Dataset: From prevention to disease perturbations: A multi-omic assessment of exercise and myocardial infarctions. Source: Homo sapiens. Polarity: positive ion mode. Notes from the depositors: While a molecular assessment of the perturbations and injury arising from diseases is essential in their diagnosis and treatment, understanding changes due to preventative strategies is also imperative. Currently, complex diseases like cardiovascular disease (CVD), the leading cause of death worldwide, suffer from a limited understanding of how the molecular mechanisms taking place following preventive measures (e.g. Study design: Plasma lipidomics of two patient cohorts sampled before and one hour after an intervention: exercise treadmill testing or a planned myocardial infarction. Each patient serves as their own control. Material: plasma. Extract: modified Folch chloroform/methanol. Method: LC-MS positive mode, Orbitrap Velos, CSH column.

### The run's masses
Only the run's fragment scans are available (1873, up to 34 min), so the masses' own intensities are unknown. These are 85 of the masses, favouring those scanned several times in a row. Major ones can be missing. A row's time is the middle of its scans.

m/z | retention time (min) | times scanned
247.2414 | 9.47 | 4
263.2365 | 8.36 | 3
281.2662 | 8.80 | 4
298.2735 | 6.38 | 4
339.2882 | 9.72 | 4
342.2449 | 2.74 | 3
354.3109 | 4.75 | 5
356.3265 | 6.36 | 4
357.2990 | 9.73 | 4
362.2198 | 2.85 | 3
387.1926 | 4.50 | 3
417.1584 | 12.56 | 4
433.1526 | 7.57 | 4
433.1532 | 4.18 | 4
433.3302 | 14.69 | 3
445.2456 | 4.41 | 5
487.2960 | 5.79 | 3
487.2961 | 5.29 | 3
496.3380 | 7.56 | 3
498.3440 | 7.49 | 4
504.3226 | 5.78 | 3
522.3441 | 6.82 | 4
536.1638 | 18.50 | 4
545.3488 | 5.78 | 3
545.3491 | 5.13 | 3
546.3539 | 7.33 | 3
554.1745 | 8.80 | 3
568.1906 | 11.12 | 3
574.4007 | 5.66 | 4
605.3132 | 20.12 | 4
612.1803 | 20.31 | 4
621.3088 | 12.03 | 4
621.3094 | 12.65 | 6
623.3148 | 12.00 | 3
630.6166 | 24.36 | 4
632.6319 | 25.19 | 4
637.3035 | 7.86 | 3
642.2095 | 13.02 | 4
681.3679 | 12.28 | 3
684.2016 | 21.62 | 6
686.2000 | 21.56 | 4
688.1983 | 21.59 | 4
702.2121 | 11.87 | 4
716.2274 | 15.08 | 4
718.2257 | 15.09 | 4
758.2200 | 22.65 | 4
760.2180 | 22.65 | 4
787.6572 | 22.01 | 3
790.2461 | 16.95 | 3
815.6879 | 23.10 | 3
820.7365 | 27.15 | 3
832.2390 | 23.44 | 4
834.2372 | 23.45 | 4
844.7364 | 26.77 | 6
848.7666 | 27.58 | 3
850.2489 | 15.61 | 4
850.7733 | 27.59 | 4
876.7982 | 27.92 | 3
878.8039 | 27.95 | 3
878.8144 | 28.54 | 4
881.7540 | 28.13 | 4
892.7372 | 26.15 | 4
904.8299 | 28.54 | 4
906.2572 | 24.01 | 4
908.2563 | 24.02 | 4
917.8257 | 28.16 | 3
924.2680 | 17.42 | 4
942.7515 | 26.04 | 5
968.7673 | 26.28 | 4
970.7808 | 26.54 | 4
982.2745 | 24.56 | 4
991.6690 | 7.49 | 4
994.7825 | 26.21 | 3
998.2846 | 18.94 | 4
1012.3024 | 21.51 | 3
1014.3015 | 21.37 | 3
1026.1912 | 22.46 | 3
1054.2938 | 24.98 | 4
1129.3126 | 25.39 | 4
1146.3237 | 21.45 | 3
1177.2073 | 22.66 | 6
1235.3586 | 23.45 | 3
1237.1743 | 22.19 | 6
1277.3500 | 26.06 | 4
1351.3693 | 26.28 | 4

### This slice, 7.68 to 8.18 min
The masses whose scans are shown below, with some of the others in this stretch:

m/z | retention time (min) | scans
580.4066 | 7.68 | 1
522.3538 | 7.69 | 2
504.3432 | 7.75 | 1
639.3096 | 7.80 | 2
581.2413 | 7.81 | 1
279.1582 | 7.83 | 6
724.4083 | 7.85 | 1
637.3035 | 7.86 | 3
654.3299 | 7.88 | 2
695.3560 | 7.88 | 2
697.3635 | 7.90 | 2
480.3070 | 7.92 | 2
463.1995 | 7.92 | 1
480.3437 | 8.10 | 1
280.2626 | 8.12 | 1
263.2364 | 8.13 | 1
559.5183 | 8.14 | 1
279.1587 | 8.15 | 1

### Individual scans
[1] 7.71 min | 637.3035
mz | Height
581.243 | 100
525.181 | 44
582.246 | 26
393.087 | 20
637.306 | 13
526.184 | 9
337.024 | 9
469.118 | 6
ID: Tentative composition C33H51O8P2+.
Annotated peaks:
- 337.024: C11H15O8P2+
- 393.087: C15H23O8P2+
- 469.118: C21H27O8P2+
- 525.181: C25H35O8P2+
- 581.243: C29H43O8P2+ (C4H8 lost)
- 637.306: precursor
Structure candidates for C33H50O8P2 [M+H]+, most likely first:
- CC(C)(C)c1ccc(OP2(=O)OCC3(CO2)COP(=O)(Oc2ccc(C(C)(C)C)cc2C(C)(C)C)OC3)c(C(C)(C)C)c1: 47%
- not listed: 53%

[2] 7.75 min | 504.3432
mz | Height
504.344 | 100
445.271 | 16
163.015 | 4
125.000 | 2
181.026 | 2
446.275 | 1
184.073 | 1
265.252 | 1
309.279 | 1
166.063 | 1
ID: The ion is C26H51NO6P+. Class: Glycerophospholipids.
Annotated peaks:
- 125.000: C2H6O4P+
- 163.015: C5H8O4P+
- 181.026: C5H10O5P+
- 184.073: C5H15NO4P+
- 265.252: C18H33O+
- 309.279: C20H37O2+
- 445.271: C23H42O6P+ (C3H9N lost)
- 504.344: precursor

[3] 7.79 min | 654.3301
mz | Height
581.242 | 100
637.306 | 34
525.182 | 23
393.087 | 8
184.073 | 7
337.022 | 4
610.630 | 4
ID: Tentative composition C33H54NO8P2+.
Annotated peaks:
- 184.073: C5H15NO4P+
- 337.022: C11H15O8P2+
- 393.087: C15H23O8P2+
- 525.182: C25H35O8P2+
- 581.242: C29H43O8P2+ (C4H11N lost)
- 637.306: C33H51O8P2+ (NH3 lost)
Structure candidates for C33H50O8P2 [M+NH4]+, most likely first:
- CC(C)(C)c1ccc(OP2(=O)OCC3(CO2)COP(=O)(Oc2ccc(C(C)(C)C)cc2C(C)(C)C)OC3)c(C(C)(C)C)c1: 33%
- not listed: 67%

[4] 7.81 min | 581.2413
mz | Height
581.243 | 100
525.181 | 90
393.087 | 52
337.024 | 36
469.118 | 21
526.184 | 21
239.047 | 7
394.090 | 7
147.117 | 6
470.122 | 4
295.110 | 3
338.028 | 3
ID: Mass differences fit C4H8 to 525.181. Low-mass fragments fit 147.117 C11H15+.

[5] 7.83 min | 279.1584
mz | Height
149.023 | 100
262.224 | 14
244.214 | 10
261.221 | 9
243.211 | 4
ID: Ion C16H23O4+, likely [M+H]+ of C16H22O4; structure open.
Annotated peaks:
- 149.023: C8H5O3+

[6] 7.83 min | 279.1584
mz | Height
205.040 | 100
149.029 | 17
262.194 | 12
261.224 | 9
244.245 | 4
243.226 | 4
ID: Tentative composition C16H23O4+. This scan alone may not settle the call. Much of the strong signal is not assigned to this ion.

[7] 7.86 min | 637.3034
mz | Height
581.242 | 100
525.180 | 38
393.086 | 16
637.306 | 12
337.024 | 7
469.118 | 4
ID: Mass differences fit C4H8 to 581.242. Ranked ion formulas (unconfirmed): C27H50NaO15+ 0.40.

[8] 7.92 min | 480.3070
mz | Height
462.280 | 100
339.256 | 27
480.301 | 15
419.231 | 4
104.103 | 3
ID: The ion is C23H47NO7P+. This scan alone may not settle the call. Much of the strong signal is not assigned to this ion.

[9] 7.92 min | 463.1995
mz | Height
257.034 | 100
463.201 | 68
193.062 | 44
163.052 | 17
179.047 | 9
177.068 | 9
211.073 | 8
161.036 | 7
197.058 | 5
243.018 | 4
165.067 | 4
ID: Ranked ion formulas (unconfirmed): C21H37O7P2+ 0.38.

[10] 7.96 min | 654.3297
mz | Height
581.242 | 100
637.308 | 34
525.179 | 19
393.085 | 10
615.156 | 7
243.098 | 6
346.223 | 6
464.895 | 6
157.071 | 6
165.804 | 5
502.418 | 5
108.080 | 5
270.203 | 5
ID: Tentative composition C33H54NO8P2+.
Annotated peaks:
- 393.085: C15H23O8P2+
- 525.179: C25H35O8P2+
- 581.242: C29H43O8P2+ (C4H11N lost)
- 637.308: C33H51O8P2+ (NH3 lost)
Structure candidates for C33H50O8P2 [M+NH4]+, most likely first:
- CC(C)(C)c1ccc(OP2(=O)OCC3(CO2)COP(=O)(Oc2ccc(C(C)(C)C)cc2C(C)(C)C)OC3)c(C(C)(C)C)c1: 33%
- not listed: 67%

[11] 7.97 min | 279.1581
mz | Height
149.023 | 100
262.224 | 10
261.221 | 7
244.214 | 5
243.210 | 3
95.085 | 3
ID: Ion C16H23O4+, likely [M+H]+ of C16H22O4; structure open.
Annotated peaks:
- 149.023: C8H5O3+

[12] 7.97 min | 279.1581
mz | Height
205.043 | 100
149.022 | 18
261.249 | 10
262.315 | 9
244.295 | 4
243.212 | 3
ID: Tentative composition C16H23O4+. This scan alone may not settle the call. Much of the strong signal is not assigned to this ion.

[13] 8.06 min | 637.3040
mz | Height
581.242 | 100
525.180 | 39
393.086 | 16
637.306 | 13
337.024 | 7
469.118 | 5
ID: Mass differences fit C4H8 to 581.242. Ranked ion formulas (unconfirmed): C29H49O15+ 0.82. If right, neutral C29H48O15, [M+H]+. If C29H49O15+: fragments: 581.242 C25H41O15+, 525.180 C21H33O15+, 469.118 C17H25O15+, 393.086 C11H21O15+.

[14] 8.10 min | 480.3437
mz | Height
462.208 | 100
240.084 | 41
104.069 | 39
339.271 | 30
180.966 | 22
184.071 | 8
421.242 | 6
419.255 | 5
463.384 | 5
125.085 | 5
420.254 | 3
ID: Tentative composition C24H51NO6P+. This scan alone may not settle the call.

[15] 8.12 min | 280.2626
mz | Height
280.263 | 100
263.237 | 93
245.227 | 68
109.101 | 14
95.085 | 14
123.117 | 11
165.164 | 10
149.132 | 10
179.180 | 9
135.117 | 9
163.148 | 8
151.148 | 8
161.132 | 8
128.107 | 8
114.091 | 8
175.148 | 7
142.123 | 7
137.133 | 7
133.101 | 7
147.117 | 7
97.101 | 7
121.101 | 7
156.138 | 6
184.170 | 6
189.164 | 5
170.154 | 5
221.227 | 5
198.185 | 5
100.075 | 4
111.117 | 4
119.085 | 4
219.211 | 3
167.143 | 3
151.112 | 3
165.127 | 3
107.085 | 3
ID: The ion is C18H34NO+.
Annotated peaks:
- 95.085: C7H11+
- 97.101: C7H13+
- 100.075: C5H10NO+
- 109.101: C8H13+
- 111.117: C8H15+
- 114.091: C6H12NO+
- 121.101: C9H13+
- 123.117: C9H15+
- 128.107: C7H14NO+
- 133.101: C10H13+
- 135.117: C10H15+
- 137.133: C10H17+
- 142.123: C8H16NO+
- 147.117: C11H15+
- 149.132: C11H17+
- 151.148: C11H19+
- 156.138: C9H18NO+
- 163.148: C12H19+
- 165.164: C12H21+
- 170.154: C10H20NO+
- 179.180: C13H23+
- 184.170: C11H22NO+ (C7H12 lost)
- 198.185: C12H24NO+ (C6H10 lost)
- 221.227: C16H29+ (C2H5NO lost)
- 245.227: C18H29+ (H2O + NH3 lost)
- 263.237: C18H31O+ (NH3 lost)
- 280.263: precursor

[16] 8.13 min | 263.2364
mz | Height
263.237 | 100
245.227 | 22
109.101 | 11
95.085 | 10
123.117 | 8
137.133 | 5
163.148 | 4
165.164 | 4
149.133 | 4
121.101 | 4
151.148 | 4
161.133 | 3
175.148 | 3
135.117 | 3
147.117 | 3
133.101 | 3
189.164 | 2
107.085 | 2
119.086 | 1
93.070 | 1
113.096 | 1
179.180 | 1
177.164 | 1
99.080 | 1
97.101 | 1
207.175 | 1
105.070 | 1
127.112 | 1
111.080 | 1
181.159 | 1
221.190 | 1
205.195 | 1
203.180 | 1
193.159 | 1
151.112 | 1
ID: The ion is C18H31O+. Possibly formed in the source.
Annotated peaks:
- 93.070: C7H9+
- 95.085: C7H11+
- 97.101: C7H13+
- 99.080: C6H11O+
- 105.070: C8H9+
- 107.085: C8H11+
- 109.101: C8H13+
- 113.096: C7H13O+
- 119.086: C9H11+
- 121.101: C9H13+
- 123.117: C9H15+
- 133.101: C10H13+
- 135.117: C10H15+
- 137.133: C10H17+
- 147.117: C11H15+
- 149.133: C11H17+
- 151.148: C11H19+
- 161.133: C12H17+
- 163.148: C12H19+
- 165.164: C12H21+ (C6H10O lost)
- 175.148: C13H19+ (C5H12O lost)
- 177.164: C13H21+ (C5H10O lost)
- 179.180: C13H23+ (C5H8O lost)
- 189.164: C14H21+ (C4H10O lost)
- 207.175: C14H23O+ (C4H8 lost)
- 245.227: C18H29+ (H2O lost)
- 263.237: precursor

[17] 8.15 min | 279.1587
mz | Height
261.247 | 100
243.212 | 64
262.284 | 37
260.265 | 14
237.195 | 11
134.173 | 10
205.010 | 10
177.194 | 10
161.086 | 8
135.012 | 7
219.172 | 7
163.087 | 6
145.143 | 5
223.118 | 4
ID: Tentative composition C16H23O4+. This scan alone may not settle the call. Much of the strong signal is not assigned to this ion.

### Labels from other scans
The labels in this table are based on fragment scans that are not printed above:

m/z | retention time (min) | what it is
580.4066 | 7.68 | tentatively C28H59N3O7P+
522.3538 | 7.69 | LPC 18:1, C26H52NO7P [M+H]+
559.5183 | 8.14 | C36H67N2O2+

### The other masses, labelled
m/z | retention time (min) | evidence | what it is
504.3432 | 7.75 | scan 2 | C26H51NO6P+
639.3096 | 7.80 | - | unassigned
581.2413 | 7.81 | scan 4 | unassigned
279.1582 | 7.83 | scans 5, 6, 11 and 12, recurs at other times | probably C16H22O4 [M+H]+ (perhaps background, or a peak's tail)
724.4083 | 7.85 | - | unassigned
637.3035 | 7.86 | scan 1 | tentatively C33H51O8P2+
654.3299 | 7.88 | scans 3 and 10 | tentatively C33H54NO8P2+
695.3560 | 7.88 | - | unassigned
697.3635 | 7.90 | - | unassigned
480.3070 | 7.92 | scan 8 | probably C23H47NO7P+ (the spectrum may be mixed)
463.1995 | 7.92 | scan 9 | unassigned
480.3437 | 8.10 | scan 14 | tentatively C24H51NO6P+
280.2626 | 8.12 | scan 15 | C18H34NO+
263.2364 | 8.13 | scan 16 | C18H31O+
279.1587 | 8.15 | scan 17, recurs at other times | tentatively C16H23O4+ (the spectrum may be mixed) (perhaps background, or a peak's tail)